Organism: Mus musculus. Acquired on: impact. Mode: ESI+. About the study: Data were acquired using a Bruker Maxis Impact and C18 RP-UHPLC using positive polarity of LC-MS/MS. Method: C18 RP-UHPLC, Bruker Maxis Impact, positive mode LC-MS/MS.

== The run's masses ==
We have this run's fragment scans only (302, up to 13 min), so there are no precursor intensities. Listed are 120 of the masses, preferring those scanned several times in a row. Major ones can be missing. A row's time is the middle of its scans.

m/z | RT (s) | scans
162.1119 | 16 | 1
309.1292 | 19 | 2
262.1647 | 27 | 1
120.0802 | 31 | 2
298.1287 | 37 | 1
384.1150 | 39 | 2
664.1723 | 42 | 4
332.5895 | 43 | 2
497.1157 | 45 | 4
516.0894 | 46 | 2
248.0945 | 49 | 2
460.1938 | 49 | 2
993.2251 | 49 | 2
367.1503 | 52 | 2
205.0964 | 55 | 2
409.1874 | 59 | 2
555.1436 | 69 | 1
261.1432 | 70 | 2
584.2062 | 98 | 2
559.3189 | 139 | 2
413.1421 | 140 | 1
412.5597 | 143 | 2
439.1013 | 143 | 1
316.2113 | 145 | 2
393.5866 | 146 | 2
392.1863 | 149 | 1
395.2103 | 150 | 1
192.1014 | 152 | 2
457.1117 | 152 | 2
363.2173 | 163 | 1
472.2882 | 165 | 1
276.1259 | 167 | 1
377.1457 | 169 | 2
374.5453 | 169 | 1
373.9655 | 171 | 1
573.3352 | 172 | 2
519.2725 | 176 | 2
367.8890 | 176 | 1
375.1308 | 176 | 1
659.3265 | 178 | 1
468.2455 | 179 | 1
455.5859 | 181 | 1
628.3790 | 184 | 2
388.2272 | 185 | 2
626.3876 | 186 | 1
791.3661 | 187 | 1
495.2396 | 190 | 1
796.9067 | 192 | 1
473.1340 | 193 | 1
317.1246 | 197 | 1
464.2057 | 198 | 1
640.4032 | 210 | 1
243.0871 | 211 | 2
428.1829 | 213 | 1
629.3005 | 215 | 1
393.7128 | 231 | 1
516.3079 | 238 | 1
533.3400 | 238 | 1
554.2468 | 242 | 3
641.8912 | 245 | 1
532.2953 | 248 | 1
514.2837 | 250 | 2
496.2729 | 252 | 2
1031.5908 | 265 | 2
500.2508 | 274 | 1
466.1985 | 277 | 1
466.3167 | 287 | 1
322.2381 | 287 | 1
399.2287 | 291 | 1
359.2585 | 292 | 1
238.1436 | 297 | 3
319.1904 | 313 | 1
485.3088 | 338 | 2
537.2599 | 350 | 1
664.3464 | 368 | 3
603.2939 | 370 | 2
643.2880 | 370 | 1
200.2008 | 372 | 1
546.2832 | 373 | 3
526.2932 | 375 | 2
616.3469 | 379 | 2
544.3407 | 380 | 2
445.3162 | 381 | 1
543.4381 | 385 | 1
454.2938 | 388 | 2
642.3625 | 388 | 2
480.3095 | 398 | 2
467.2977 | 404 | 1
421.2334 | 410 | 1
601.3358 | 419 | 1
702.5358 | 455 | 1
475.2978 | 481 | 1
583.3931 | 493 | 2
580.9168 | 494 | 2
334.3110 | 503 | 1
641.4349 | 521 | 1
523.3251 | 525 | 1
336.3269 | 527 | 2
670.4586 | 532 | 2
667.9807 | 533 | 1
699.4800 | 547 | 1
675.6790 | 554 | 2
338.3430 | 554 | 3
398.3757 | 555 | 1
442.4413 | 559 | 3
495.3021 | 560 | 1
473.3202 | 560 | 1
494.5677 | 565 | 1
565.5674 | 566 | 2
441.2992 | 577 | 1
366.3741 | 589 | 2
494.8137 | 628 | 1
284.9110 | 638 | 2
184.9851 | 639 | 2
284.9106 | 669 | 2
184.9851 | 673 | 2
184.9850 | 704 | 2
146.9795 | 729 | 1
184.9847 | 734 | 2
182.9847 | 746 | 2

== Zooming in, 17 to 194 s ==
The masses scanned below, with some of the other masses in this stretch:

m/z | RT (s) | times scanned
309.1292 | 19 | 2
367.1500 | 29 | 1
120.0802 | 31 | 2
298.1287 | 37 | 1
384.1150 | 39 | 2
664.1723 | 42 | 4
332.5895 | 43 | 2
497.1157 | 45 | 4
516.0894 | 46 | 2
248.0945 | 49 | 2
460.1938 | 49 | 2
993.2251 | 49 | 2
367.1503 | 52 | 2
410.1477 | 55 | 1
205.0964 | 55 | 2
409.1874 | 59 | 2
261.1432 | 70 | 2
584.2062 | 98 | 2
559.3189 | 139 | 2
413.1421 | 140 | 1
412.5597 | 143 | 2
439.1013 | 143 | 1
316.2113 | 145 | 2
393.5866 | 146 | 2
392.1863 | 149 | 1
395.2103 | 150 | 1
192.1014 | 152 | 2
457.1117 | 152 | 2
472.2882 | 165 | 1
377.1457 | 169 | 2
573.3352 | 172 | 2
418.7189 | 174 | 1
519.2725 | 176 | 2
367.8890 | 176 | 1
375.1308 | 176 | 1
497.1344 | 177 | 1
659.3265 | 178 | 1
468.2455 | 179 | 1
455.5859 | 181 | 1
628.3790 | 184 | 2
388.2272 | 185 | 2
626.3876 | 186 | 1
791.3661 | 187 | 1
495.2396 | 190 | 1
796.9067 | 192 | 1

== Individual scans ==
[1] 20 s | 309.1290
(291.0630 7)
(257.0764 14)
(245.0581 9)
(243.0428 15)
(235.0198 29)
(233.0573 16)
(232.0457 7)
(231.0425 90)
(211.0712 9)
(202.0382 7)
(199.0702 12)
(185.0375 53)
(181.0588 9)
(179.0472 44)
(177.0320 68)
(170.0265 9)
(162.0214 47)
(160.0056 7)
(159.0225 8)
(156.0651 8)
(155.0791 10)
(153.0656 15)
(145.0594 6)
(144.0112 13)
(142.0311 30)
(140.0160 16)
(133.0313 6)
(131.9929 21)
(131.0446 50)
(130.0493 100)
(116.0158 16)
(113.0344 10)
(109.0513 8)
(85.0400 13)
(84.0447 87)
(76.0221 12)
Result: Ion formula C11H21N2O8+; adduct and structure open. A better scan would help confirm this. Much of the strong signal is not assigned to this ion.

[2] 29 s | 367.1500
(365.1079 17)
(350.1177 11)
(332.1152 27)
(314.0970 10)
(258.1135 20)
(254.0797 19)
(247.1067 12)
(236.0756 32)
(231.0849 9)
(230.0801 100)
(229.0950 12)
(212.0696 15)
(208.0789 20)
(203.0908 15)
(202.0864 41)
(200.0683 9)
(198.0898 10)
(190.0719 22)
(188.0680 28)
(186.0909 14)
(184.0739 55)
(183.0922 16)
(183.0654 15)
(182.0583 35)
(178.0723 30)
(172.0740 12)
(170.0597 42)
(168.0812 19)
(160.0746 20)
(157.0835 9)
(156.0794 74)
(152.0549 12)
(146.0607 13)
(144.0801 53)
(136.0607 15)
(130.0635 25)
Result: Fragments with one fitting formula: 144.0801 C10H10N+.

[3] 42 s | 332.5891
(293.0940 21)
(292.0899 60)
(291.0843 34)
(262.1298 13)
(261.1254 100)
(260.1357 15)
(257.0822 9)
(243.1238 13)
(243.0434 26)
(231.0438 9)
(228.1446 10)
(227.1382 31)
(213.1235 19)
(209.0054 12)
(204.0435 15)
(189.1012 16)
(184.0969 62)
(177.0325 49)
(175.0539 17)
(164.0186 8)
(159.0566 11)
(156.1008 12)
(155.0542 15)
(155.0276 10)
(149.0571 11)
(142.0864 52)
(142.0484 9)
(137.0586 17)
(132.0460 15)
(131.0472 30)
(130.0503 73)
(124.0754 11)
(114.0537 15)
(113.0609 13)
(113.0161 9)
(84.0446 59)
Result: Fragments with one fitting formula: 130.0503 C5H8NO3+, 84.0446 C4H6NO+. Often a marker: 84.0446 (glutamate or glutamine fragment); isomers are possible.

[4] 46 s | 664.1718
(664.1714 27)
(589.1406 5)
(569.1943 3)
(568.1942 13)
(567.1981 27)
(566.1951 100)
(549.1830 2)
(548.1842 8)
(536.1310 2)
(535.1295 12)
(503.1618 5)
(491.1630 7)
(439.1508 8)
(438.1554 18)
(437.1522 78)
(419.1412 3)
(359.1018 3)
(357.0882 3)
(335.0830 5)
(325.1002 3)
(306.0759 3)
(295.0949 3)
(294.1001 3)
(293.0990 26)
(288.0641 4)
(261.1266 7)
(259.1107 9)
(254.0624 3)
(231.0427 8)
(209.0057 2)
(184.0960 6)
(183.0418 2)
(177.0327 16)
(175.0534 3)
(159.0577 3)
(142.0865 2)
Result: Precursor loses H3PO4 to 566.1951, C5H7NO3 to 535.1295.

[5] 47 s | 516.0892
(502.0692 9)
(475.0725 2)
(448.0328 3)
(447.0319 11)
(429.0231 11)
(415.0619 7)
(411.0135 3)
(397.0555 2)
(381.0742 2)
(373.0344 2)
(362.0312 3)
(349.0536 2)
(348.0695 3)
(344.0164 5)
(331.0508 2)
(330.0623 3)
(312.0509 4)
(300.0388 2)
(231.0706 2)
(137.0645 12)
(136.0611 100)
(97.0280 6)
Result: Fragment formulas: 502.0692 C13H22N5O12P2+, 447.0319 C10H17N4O12P2+, 136.0611 C5H6N5+, 97.0280 C5H5O2+. Ion C14H24N5O12P2+, likely [M+H]+ of C14H23N5O12P2; structure open. Estimated probability 0.76.
Structure candidates for C14H23N5O12P2 [M+H]+, most likely first: CC(O)C(O)COP(=O)(O)OP(=O)(O)OCC1OC(n2cnc3c(N)ncnc32)C(O)C1O (50%); other (50%)

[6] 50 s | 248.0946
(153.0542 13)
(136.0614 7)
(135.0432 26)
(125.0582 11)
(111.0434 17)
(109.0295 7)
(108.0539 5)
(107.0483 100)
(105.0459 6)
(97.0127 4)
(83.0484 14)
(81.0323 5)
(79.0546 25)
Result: Fragments: 135.0432 C8H7O2+, 107.0483 C7H7O+. Best ion formula, uncertain: C10H18NO4S+. Estimated probability 0.77.

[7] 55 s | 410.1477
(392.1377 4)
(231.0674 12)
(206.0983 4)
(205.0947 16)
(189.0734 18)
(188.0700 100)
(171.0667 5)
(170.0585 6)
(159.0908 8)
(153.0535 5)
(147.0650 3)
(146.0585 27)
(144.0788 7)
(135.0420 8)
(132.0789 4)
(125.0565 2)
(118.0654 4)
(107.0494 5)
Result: Fragments with one fitting formula: 159.0908 C10H11N2+, 107.0494 C7H7O+.

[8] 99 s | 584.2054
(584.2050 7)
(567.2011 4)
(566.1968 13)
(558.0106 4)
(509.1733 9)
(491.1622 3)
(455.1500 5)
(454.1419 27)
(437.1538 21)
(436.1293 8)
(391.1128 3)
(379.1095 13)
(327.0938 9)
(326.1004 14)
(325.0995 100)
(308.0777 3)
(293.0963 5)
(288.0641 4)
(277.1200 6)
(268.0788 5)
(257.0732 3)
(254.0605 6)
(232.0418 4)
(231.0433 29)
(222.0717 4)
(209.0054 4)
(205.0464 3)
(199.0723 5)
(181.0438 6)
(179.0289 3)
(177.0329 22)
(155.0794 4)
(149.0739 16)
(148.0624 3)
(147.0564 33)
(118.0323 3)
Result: Fragment formulas: 454.1419 C15H28N5O7S2+, 149.0739 C5H13N2OS+. Best ion formula, uncertain: C21H38N5O10S2+. Estimated probability 0.52.

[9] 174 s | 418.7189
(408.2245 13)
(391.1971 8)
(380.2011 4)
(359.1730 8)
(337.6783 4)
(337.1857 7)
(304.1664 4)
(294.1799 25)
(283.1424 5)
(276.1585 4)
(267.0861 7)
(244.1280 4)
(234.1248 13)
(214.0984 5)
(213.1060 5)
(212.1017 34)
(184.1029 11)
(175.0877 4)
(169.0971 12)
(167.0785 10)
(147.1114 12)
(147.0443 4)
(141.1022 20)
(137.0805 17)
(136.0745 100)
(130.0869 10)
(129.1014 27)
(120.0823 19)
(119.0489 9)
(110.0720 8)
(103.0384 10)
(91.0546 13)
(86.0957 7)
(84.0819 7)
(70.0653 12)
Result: Fragments with one fitting formula: 147.1114 C6H15N2O2+, 141.1022 C7H13N2O+, 103.0384 C4H7O3+, 91.0546 C7H7+, 70.0653 C4H8N+.

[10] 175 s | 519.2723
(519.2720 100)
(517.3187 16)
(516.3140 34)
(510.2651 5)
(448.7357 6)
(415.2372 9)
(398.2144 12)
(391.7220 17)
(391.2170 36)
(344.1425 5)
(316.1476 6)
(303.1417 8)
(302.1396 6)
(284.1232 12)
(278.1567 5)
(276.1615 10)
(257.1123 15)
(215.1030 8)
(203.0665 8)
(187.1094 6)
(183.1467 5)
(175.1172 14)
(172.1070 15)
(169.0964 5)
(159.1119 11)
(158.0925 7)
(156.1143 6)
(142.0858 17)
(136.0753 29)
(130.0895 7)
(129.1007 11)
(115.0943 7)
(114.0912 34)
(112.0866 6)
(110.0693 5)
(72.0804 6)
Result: Fragments with one fitting formula: 172.1070 C7H14N3O2+, 72.0804 C4H10N+.

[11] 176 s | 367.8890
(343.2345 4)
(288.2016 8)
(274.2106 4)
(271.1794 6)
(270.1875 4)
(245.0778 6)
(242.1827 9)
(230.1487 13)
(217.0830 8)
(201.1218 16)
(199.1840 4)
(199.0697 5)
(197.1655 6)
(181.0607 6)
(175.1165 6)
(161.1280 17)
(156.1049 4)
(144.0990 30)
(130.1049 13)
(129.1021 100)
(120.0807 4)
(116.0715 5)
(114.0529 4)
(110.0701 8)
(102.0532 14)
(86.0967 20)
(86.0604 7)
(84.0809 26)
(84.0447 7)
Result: Fragments with one fitting formula: 129.1021 C6H13N2O+, 86.0967 C5H12N+, 86.0604 C4H8NO+, 84.0809 C5H10N+, 84.0447 C4H6NO+. Often a marker: 86.0967 (leucine or isoleucine immonium), 84.0809 (lysine or pipecolate immonium); isomers are possible.

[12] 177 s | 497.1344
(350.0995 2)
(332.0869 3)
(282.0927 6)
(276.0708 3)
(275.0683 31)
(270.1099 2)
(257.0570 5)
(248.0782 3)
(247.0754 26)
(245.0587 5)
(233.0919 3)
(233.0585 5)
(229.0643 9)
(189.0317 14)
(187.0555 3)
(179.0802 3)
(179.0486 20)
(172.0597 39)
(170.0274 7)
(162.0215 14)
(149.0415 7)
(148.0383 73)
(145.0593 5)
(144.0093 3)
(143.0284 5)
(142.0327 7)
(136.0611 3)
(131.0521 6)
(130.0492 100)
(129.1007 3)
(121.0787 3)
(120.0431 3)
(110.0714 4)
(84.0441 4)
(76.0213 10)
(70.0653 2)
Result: Assigned ions: 189.0317 C6H9N2O3S+, 172.0597 C7H10NO4+, 148.0383 C8H6NO2+, 130.0492 C5H8NO3+. Ion C20H25N4O9S+, likely [M+H]+ of C20H24N4O9S; structure open. Estimated probability 0.81.
Structure candidates for C20H24N4O9S [M+H]+, most likely first: CC(=O)NC(CCC(=O)NC(CSC(=O)c1ccccc1NC=O)C(=O)NCC(=O)O)C(=O)O (in silico) (10%); other (90%)

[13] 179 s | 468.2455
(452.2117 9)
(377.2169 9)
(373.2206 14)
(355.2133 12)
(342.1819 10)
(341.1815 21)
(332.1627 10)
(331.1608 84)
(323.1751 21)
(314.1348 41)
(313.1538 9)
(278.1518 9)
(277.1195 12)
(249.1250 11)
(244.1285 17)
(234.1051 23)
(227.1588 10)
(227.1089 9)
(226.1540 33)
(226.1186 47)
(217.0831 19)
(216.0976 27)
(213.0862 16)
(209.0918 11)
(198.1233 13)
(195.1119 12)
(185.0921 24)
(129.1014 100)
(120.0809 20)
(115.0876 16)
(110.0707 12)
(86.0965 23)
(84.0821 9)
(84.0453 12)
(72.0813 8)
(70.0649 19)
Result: Best ion formula, uncertain: C21H34N5O7+. This spectrum alone may not be enough to confirm it. Estimated probability 0.77.

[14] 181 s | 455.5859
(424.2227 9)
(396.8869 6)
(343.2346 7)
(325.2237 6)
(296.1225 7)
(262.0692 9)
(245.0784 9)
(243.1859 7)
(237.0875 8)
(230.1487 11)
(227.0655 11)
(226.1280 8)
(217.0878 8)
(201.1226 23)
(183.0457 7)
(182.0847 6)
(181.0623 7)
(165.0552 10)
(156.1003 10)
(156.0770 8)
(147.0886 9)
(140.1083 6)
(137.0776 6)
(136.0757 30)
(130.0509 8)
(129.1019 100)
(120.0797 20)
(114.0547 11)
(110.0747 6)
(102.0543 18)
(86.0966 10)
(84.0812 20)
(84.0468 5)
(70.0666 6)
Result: Fragments with one fitting formula: 136.0757 C8H10NO+, 120.0797 C8H10N+, 114.0547 C5H8NO2+, 102.0543 C4H8NO2+, 84.0812 C5H10N+. Often a marker: 136.0757 (tyrosine immonium), 120.0797 (phenylalanine immonium), 84.0812 (lysine or pipecolate immonium); isomers are possible.

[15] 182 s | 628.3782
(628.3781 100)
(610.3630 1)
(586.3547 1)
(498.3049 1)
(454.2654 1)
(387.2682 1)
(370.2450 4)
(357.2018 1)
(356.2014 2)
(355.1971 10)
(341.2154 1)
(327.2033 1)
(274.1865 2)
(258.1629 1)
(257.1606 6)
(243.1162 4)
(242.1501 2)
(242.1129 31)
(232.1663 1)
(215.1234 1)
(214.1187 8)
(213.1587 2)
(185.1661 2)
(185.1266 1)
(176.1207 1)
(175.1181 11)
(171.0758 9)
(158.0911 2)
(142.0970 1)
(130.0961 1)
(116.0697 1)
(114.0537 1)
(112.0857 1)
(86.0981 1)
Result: Assigned product ions: 355.1971 C16H27N4O5+, 175.1181 C6H15N4O2+, 171.0758 C7H11N2O3+. Ion C27H50N9O8+, likely [M+H]+ of C27H49N9O8; structure open. Estimated probability 0.81.

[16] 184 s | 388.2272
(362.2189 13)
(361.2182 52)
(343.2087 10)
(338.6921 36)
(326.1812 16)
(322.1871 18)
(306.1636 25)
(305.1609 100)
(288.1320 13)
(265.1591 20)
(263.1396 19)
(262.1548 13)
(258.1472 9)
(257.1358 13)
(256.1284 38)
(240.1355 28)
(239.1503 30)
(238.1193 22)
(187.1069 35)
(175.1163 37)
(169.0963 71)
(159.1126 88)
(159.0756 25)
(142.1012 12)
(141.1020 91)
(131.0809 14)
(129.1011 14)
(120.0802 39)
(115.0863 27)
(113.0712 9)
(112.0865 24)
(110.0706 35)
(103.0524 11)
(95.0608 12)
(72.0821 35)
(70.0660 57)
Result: Fragments with one fitting formula: 159.0756 C6H11N2O3+, 120.0802 C8H10N+, 115.0863 C5H11N2O+, 110.0706 C5H8N3+, 70.0660 C4H8N+. Often a marker: 120.0802 (phenylalanine immonium), 110.0706 (histidine immonium), 70.0660 (proline immonium); isomers are possible.

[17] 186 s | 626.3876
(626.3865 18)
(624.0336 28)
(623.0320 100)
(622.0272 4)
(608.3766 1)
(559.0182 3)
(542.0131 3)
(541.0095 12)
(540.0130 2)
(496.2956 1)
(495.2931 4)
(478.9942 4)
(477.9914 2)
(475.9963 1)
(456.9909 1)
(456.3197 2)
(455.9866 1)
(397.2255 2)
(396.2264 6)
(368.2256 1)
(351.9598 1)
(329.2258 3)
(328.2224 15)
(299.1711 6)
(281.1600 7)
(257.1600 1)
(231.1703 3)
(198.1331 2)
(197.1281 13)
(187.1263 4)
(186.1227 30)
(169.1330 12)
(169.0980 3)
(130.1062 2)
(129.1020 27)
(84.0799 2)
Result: Fragment formulas: 197.1281 C10H17N2O2+, 186.1227 C8H16N3O2+, 129.1020 C6H13N2O+. Ion C29H52N7O8+, likely [M+H]+ of C29H51N7O8; structure open. Much of the strong signal is not assigned to this ion.

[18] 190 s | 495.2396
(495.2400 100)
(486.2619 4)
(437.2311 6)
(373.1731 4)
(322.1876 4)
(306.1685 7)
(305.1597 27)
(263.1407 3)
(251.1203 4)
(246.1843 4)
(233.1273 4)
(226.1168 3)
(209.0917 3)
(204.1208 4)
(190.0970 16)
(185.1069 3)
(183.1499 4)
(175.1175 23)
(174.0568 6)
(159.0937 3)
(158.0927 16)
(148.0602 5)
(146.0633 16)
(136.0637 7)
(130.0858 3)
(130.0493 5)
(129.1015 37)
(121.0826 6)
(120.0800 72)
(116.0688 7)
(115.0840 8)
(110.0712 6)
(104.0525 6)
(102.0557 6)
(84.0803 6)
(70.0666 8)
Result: Assigned product ions: 305.1597 C15H21N4O3+, 175.1175 C6H15N4O2+, 129.1015 C6H13N2O+, 120.0800 C8H10N+. Ion C22H35N6O5S+, likely [M+H]+ of C22H34N6O5S; structure open. Estimated probability 0.78.
Structure candidates for C22H34N6O5S [M+H]+, most likely first: CSCCC(NC(C)=O)C(=O)NC(Cc1ccccc1)C(=O)NC(CCCNC(=N)N)C(=O)O (in silico) (12%); other (88%)

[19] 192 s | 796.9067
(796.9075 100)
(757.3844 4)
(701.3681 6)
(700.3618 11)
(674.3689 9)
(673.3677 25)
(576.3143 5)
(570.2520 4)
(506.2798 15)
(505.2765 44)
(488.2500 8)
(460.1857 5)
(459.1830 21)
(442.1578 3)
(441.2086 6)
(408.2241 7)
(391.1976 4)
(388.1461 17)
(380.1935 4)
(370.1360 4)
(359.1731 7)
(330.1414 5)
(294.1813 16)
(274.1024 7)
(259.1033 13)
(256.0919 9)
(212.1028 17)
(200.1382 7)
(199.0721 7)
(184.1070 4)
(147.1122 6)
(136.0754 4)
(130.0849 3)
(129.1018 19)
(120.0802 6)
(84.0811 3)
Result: Fragments with one fitting formula: 147.1122 C6H15N2O2+, 120.0802 C8H10N+, 84.0811 C5H10N+.

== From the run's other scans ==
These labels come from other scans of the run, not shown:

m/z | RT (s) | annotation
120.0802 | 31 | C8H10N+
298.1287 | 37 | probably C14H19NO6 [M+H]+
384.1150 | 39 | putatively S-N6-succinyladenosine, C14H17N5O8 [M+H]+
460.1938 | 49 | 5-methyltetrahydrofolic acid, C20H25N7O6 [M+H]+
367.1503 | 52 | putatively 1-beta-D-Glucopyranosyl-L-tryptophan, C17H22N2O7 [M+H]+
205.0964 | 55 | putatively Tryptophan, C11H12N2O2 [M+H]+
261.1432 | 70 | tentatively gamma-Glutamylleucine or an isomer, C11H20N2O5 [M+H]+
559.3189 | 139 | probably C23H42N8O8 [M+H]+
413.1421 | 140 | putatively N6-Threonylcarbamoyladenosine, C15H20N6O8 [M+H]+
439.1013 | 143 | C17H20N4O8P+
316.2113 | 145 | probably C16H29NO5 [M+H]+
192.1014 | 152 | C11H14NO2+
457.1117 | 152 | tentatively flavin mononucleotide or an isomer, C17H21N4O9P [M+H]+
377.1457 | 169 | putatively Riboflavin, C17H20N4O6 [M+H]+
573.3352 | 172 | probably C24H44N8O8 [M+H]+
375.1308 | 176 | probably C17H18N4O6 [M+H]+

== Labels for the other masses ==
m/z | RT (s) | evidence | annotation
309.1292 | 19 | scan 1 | probably C11H21N2O8+ (the spectrum may be mixed)
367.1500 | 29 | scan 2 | no label
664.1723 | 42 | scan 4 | no label
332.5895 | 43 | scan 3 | no label
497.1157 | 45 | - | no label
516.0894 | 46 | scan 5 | probably C14H23N5O12P2 [M+H]+
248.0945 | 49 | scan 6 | tentatively C10H18NO4S+
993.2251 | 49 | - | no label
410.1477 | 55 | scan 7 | no label
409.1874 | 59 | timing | probably [2M+H]+ of the molecule that gives 205.0964 (putatively Tryptophan)
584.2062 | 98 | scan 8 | tentatively C21H38N5O10S2+
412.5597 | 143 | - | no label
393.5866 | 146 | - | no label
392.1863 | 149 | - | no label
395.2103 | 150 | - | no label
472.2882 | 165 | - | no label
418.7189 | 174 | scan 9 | no label
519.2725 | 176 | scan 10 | no label
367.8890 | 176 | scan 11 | no label
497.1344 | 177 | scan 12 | probably C20H24N4O9S [M+H]+
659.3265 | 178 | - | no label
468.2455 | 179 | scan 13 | tentatively C21H34N5O7+
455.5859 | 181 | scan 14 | no label
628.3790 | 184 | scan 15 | probably C27H49N9O8 [M+H]+
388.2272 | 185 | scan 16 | no label
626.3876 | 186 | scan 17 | probably C29H51N7O8 [M+H]+ (the spectrum may be mixed)
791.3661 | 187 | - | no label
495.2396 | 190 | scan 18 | probably C22H34N6O5S [M+H]+
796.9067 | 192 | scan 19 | no label

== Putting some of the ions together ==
- At 55 s, 2 masses probably come from one molecule, putatively Tryptophan (C11H12N2O2): 205.0964 [M+H]+ and 409.1874 [2M+H]+.